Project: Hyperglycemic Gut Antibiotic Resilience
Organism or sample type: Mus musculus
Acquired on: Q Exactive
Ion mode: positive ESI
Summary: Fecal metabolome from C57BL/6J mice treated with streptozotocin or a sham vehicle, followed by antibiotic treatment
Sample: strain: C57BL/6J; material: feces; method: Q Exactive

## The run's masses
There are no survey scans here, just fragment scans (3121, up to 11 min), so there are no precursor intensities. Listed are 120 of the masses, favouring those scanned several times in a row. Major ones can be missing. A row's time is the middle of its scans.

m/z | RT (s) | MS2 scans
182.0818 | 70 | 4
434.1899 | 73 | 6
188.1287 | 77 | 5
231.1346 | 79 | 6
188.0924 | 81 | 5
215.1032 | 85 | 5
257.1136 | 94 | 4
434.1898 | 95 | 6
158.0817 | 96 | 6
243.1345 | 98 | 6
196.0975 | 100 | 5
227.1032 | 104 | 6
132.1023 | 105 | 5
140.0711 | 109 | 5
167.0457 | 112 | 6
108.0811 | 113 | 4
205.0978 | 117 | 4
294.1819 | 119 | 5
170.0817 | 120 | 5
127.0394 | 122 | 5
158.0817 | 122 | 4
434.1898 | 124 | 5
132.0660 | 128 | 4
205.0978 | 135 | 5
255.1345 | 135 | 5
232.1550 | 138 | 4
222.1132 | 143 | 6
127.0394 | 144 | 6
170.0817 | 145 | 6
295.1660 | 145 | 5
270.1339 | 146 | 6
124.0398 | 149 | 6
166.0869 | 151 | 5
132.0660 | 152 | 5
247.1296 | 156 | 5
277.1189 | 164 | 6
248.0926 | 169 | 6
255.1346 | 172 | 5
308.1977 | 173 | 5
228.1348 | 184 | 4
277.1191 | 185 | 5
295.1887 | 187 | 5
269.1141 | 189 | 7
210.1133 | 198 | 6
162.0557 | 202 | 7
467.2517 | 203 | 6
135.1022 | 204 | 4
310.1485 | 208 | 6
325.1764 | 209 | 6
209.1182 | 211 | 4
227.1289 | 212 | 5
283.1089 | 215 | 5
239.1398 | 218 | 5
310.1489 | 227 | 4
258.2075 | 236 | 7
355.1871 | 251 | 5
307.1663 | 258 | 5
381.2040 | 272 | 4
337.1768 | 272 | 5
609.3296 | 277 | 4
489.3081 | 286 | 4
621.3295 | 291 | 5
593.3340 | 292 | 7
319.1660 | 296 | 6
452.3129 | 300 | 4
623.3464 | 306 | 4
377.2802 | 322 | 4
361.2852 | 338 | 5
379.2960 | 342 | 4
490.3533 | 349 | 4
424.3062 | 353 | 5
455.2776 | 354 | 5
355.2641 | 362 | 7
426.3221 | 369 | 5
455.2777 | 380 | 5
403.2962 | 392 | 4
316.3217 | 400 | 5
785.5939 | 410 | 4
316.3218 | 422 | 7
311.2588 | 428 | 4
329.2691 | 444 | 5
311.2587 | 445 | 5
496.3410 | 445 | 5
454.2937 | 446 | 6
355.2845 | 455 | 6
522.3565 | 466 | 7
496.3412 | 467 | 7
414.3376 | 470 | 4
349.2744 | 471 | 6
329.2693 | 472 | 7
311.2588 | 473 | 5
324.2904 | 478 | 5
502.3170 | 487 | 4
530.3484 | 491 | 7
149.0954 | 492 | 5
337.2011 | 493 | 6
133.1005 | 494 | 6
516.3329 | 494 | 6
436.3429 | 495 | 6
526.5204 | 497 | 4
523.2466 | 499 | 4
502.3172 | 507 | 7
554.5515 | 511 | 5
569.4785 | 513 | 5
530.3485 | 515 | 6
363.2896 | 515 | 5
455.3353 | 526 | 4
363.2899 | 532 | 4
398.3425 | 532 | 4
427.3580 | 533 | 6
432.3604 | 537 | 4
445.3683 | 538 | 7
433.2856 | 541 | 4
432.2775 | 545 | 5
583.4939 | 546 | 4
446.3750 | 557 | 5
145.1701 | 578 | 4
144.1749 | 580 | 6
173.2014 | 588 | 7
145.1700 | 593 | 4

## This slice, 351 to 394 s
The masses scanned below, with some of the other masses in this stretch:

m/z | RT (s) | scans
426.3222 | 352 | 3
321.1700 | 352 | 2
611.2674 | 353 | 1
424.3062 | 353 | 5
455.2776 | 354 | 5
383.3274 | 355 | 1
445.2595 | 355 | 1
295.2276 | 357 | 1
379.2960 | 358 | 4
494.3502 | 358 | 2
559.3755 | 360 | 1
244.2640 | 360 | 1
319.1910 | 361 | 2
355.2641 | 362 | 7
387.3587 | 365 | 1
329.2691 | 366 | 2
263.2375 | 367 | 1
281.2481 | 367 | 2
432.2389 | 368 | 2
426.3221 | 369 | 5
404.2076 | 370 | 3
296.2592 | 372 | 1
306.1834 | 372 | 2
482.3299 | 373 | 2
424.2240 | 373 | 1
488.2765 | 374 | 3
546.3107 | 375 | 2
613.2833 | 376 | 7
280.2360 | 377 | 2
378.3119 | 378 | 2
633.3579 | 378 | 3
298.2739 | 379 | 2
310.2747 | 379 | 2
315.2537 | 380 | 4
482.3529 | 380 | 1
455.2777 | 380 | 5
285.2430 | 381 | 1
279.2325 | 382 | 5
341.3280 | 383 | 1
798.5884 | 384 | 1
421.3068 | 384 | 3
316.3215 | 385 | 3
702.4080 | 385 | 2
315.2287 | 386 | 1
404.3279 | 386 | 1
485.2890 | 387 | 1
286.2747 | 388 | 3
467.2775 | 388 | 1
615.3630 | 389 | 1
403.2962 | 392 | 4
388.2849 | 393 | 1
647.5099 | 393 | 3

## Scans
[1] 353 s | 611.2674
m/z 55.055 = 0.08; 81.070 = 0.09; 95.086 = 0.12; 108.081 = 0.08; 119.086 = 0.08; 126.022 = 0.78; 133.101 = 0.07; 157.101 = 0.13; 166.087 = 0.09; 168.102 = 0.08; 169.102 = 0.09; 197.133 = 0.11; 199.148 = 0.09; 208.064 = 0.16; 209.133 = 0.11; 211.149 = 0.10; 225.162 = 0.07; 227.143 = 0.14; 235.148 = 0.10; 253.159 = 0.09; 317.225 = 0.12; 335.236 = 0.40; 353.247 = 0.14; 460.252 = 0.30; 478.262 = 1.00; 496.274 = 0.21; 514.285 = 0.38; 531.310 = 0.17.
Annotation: Mass differences fit SO3 to 531.310. Likely formula C26H43NO10S2 ([M+NH4]+, ion C26H47N2O10S2+). Confidence 0.84.
Ranked candidates for C26H43NO10S2 [M+NH4]+:
CC(CCC(=O)NCCS(=O)(=O)O)C1CCC2C3C(=O)CC4CC(OS(=O)(=O)O)CCC4(C)C3CC(O)C12C (in silico) (0.06)
CC(CCC(=O)NCCS(=O)(=O)O)C1CCC2C3C(OS(=O)(=O)O)CC4CC(=O)CCC4(C)C3CC(O)C12C (in silico) (0.04)
not listed (0.90)

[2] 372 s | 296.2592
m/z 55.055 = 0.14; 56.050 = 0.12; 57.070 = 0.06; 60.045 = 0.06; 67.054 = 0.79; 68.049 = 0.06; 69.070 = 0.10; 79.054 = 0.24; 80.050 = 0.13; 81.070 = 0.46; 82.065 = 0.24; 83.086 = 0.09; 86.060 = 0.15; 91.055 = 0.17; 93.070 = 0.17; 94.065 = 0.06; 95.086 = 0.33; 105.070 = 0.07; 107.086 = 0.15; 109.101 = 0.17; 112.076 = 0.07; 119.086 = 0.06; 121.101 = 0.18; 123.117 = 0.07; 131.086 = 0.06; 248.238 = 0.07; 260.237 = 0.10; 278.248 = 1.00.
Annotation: Mass differences fit H2O to 278.248. Tentatively the lipid SPB 18:3;O2 (C18H33NO2, [M+H]+). Confidence 0.60.

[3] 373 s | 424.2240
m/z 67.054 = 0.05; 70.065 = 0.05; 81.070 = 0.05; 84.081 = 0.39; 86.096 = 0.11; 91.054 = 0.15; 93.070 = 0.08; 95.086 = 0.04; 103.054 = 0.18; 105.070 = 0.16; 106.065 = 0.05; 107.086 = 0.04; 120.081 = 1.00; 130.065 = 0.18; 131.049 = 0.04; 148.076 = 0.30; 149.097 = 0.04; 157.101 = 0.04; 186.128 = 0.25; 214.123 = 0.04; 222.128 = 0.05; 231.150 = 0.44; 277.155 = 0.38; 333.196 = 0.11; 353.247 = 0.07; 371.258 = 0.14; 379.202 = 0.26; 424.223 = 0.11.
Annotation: Mass differences fit CH3NO to 379.202. Likely formula C24H29N3O4 ([M+H]+, ion C24H30N3O4+). Confidence 0.76. Likely class: Carboxylic acids and derivatives.

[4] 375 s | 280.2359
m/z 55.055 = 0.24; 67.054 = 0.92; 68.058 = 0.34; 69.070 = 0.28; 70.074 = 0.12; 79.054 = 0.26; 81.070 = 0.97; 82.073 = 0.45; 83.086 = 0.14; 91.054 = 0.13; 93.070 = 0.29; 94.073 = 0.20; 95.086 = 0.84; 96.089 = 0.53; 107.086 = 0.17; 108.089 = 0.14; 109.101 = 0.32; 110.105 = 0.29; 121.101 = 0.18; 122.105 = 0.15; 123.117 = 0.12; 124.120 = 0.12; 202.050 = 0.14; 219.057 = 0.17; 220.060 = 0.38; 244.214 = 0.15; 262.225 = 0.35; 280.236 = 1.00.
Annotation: Mass differences fit H2O to 262.225, 2 H2O to 244.214. Ion formula C18H31O2+; adduct and structure open. The selected precursor is its M+1 isotope peak. Confidence 0.98.

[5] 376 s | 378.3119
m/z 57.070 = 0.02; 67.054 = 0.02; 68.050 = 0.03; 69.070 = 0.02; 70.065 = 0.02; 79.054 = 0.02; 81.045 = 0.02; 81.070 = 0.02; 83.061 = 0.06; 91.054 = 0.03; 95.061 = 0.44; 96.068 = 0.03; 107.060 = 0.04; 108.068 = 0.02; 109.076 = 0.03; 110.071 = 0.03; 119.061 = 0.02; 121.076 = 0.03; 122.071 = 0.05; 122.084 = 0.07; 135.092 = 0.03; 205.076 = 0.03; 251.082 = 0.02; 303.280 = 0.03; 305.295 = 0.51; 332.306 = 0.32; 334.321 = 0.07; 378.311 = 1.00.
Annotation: Mass differences fit CH2O2 to 332.306. Tentative composition C22H40N3O2+. Confidence 0.90. Likely class: Carboxylic acids and derivatives. A better scan would help confirm this.
Ranked candidates for C22H39N3O2 [M+H]+:
CCCCCCC=CCCCCCCCCNC(Cc1cnc[nH]1)C(=O)O (in silico) (0.06)
CCCCCCCCCCCCCCCC1NC(C(=O)O)Cc2[nH]cnc21 (in silico) (0.05)
not listed (0.89)

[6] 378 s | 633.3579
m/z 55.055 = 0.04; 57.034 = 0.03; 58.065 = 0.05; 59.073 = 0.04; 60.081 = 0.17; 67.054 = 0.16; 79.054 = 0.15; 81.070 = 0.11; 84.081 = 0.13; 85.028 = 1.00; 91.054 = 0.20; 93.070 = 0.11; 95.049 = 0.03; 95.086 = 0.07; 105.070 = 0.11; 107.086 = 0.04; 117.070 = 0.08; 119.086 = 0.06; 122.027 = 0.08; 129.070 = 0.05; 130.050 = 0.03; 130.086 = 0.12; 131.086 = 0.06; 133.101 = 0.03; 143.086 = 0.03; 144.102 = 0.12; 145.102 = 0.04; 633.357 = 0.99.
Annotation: Fragments with one fitting formula: 91.054 C7H7+, 85.028 C4H5O2+, 79.054 C6H7+, 67.054 C5H7+, 60.081 C3H10N+. Possible markers: 91.054 (benzyl or tropylium), 85.028 (the acylcarnitine marker). Ranked ion formulas (unconfirmed): C34H53N2O7S+, score 0.32. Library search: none.

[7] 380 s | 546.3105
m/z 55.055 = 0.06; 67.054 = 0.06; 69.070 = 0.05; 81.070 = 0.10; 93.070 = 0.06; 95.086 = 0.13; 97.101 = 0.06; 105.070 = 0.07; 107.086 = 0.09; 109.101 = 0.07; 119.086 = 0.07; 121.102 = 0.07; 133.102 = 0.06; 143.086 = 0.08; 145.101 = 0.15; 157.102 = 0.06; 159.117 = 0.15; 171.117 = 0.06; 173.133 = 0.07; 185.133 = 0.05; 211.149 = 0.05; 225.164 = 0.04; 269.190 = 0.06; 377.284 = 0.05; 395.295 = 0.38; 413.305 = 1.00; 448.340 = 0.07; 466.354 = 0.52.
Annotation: Mass differences fit SO3 to 466.354. Assigned ions: 466.354 C27H48NO5+, 159.117 C12H15+, 145.101 C11H13+. Ion formula C27H48NO8S+; adduct and structure open.

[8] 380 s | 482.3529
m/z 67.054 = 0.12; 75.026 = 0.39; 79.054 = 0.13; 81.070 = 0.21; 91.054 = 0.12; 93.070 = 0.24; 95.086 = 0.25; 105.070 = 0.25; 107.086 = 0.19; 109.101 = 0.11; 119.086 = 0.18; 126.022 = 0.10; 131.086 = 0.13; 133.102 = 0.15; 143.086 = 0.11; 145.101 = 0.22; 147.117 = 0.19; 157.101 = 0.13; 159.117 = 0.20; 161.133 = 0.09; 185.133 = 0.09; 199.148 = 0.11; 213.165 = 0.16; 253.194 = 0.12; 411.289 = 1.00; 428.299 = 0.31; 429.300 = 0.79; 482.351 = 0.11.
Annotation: Fragments with one fitting formula: 145.101 C11H13+, 105.070 C8H9+, 95.086 C7H11+, 93.070 C7H9+, 81.070 C6H9+. Formula: undetermined. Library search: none.

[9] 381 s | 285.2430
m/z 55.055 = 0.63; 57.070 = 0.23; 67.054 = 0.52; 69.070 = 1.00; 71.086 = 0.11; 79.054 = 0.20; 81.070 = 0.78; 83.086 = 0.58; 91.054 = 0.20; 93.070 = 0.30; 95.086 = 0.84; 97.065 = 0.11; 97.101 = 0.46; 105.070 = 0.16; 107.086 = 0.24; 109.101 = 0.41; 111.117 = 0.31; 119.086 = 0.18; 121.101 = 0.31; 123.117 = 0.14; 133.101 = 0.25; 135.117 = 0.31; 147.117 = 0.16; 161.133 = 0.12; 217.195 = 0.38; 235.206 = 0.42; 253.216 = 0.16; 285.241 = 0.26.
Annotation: Mass differences fit CH4O to 253.216. Fragment formulas: 95.086 C7H11+, 81.070 C6H9+, 69.070 C5H9+. Ion formula C17H33O3+; adduct and structure open. Confidence 1.00. Likely class: Fatty Acyls.

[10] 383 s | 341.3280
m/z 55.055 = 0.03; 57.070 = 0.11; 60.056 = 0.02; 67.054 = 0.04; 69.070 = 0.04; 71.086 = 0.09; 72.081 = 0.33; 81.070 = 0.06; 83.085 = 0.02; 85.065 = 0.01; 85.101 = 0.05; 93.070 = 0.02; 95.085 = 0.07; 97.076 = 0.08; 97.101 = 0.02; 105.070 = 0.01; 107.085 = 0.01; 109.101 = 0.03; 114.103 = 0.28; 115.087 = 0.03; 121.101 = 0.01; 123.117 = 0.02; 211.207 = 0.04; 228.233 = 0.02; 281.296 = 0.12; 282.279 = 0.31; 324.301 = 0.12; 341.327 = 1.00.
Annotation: Mass differences fit NH3 to 324.301. Likely formula C19H40N4O ([M+H]+, ion C19H41N4O+). Confidence 1.00. Likely class: Carboximidic acids and derivatives.
Ranked candidates for C19H40N4O [M+H]+:
N-[4-(diaminomethylideneamino)butyl]tetradecanamide, CCCCCCCCCCCCCC(=O)NCCCCN=C(N)N (0.21)
not listed (0.79)

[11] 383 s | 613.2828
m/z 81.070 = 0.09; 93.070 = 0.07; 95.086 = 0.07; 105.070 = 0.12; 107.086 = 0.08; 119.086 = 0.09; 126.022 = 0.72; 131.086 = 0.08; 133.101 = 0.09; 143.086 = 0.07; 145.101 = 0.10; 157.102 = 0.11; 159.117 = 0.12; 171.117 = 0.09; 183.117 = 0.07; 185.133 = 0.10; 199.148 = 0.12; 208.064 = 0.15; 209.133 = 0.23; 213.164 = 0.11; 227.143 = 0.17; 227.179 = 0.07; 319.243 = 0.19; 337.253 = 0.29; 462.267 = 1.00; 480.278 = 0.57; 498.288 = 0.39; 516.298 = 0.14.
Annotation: Fragment formulas: 516.298 C26H46NO7S+, 227.143 C16H19O+, 208.064 C7H14NO4S+, 199.148 C15H19+, 126.022 C2H8NO3S+, 105.070 C8H9+. Ion formula C26H49N2O10S2+; adduct and structure open. Confidence 0.97.

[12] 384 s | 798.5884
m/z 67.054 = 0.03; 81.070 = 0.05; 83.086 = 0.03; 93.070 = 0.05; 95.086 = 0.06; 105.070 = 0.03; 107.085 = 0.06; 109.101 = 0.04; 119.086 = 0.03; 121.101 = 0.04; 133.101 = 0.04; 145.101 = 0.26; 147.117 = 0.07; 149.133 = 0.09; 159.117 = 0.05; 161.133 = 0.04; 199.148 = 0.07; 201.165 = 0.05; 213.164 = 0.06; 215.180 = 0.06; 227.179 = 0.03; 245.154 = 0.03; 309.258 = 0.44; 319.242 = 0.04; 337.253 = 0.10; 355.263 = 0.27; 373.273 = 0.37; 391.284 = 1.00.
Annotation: [2M+NH4]+ of C24H38O4; probably 12-Ketolithocholic acid, CC(CCC(=O)O)C1CCC2C3CCC4CC(O)CCC4(C)C3CC(=O)C12C or a near isomer. Confidence 0.78. Likely class: Steroids and steroid derivatives. Another ion of the same compound would help confirm this.

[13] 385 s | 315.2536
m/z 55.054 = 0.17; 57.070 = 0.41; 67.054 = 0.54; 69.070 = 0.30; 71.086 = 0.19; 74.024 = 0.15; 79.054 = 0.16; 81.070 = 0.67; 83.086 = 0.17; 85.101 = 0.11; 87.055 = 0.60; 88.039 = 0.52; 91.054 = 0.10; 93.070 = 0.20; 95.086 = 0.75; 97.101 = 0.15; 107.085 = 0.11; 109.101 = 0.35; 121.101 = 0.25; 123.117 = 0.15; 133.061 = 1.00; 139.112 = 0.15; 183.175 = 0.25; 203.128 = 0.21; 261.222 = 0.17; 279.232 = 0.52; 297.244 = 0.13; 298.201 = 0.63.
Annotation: Mass differences fit 2 H2O to 279.232, 3 H2O to 261.222. Fragment formulas: 95.086 C7H11+, 81.070 C6H9+. Likely formula C18H34O4 ([M+H]+, ion C18H35O4+). Confidence 0.93.
Ranked candidates for C18H34O4 [M+H]+:
Dibutyl sebacate, CCCCOC(=O)CCCCCCCCC(=O)OCCCC (0.09)
10-octoxy-10-oxodecanoic acid, CCCCCCCCOC(=O)CCCCCCCCC(=O)O (0.04)
not listed (0.87)

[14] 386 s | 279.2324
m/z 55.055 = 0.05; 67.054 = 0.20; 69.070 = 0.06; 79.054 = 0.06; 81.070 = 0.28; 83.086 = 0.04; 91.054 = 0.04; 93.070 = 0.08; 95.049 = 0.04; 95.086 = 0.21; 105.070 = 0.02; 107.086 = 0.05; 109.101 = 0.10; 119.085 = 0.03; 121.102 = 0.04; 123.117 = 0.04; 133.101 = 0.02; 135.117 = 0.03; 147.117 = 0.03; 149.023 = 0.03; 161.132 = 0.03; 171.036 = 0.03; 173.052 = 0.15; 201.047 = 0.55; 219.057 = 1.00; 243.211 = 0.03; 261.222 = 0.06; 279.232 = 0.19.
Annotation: Peaks explained: 109.101 C8H13+, 95.086 C7H11+, 93.070 C7H9+, 81.070 C6H9+, 79.054 C6H7+, 67.054 C5H7+. Ion formula C18H31O2+; adduct and structure open.

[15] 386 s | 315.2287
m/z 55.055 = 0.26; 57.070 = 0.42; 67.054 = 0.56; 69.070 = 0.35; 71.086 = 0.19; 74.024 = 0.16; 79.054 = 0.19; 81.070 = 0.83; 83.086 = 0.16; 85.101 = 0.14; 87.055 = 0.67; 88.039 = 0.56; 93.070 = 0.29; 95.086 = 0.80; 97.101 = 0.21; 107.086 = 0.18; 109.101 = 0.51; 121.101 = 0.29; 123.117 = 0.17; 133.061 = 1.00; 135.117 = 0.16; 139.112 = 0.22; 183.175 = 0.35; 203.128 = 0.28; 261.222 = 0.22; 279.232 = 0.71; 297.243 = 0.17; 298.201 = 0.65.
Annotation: Tentative composition C19H32NaO2+. Confidence 0.72.

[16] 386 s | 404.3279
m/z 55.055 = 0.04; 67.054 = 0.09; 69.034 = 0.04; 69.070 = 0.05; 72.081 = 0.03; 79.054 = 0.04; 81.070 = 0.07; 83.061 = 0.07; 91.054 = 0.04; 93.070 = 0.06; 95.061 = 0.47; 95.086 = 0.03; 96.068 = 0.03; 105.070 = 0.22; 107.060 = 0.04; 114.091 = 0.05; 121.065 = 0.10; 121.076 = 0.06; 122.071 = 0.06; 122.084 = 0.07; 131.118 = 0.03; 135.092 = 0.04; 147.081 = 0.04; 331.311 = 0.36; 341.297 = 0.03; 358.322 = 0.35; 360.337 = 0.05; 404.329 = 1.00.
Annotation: Mass differences fit CH2O2 to 358.322. Assigned product ions: 358.322 C23H40N3+, 331.311 C22H39N2+, 95.061 C5H7N2+. Tentative composition C24H42N3O2+. Confidence 0.76.

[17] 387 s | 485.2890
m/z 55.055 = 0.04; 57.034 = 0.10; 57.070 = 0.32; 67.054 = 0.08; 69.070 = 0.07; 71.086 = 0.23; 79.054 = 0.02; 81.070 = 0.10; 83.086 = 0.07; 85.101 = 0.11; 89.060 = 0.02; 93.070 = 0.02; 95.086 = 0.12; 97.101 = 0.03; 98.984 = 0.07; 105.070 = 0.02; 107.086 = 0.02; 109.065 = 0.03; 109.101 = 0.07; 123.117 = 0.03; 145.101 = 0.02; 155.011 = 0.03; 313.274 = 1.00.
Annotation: Fragment formulas: 313.274 C19H37O3+, 95.086 C7H11+, 85.101 C6H13+, 71.086 C5H11+, 57.070 C4H9+, 57.034 C3H5O+. Tentatively the lipid LPG 16:0 (C22H45O9P, [M+H]+). Confidence 0.67.

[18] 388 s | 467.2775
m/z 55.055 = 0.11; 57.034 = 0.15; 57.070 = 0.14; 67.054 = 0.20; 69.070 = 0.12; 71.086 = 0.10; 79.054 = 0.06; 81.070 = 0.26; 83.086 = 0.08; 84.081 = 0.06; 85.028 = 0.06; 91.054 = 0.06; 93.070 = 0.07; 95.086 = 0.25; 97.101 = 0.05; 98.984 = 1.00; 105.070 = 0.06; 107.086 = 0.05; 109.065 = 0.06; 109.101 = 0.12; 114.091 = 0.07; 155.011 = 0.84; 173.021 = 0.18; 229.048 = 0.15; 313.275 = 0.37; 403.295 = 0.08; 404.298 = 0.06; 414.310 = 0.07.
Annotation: Likely formula C22H43O8P ([M+H]+, ion C22H44O8P+). Confidence 0.89. Likely class: Glycerophospholipids.

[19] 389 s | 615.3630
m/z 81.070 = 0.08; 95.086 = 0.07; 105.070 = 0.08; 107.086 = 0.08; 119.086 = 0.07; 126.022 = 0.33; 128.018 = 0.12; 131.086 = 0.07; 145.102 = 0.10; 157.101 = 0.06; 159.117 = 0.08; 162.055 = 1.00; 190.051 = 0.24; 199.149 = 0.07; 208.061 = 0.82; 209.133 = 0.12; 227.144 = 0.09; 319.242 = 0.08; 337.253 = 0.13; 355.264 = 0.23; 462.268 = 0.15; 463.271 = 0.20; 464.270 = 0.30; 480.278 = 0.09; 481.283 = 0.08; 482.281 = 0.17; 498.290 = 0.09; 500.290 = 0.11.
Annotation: Tentative composition C34H51N2O8+. Confidence 0.54.

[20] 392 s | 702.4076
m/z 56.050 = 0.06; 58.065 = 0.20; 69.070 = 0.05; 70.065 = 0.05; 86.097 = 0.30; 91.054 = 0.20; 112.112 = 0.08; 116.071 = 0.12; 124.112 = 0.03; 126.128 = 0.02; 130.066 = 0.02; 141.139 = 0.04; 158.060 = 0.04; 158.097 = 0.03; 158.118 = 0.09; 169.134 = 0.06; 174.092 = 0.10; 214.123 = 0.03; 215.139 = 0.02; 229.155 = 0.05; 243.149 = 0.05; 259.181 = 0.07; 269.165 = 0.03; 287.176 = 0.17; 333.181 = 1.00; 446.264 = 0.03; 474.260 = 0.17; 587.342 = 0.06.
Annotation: Likely formula C36H55N5O9 ([M+H]+, ion C36H56N5O9+). Confidence 0.76. Likely class: Carboxylic acids and derivatives.

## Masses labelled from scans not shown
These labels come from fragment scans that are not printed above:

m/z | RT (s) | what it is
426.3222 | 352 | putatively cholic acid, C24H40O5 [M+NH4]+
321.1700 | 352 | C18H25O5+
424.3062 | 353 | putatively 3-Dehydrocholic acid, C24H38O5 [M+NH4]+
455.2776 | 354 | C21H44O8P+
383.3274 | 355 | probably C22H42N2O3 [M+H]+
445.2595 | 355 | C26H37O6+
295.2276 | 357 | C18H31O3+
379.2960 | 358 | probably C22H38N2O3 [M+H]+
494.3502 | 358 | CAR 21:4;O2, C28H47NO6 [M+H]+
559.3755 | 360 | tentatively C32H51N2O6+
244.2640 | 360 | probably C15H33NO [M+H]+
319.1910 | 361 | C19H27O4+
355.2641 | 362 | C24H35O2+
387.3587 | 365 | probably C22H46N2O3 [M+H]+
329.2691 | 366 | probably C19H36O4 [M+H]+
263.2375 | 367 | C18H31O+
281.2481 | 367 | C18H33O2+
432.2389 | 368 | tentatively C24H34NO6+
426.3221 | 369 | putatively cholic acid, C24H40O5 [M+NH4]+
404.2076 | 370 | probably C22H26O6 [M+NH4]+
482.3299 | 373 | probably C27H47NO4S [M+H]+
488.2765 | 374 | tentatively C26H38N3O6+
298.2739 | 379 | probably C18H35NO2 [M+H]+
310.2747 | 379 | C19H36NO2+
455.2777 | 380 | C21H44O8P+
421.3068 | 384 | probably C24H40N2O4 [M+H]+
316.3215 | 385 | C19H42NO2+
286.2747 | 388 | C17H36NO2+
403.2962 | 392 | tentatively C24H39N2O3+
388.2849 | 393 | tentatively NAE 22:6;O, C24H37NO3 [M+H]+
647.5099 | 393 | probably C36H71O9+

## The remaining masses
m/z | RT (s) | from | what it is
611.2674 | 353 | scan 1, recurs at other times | probably C26H43NO10S2 [M+NH4]+ (perhaps background, or a peak's tail)
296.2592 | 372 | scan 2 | tentatively SPB 18:3;O2, C18H33NO2 [M+H]+
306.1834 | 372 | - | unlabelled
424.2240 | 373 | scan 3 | probably C24H29N3O4 [M+H]+
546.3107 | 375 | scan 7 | probably C27H48NO8S+
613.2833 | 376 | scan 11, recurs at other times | C26H49N2O10S2+ (perhaps background, or a peak's tail)
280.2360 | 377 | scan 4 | perhaps an isotope peak of C18H31O2+
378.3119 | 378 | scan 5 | tentatively C22H40N3O2+
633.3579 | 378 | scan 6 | unlabelled
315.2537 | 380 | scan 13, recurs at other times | probably C18H34O4 [M+H]+ (perhaps background, or a peak's tail)
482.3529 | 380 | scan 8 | unlabelled
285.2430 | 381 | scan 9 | C17H33O3+
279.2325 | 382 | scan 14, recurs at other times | probably C18H31O2+ (perhaps background, or a peak's tail)
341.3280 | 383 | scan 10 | probably C19H40N4O [M+H]+
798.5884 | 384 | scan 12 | likely 12-Ketolithocholic acid or an isomer, C24H38O4 [2M+NH4]+
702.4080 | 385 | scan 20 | probably C36H55N5O9 [M+H]+
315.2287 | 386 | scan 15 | tentatively C19H32NaO2+
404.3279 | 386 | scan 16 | tentatively C24H42N3O2+
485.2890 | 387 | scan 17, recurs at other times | tentatively LPG 16:0, C22H45O9P [M+H]+ (perhaps background, or a peak's tail)
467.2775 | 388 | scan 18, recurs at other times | probably C22H43O8P [M+H]+ (perhaps background, or a peak's tail)
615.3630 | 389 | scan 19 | tentatively C34H51N2O8+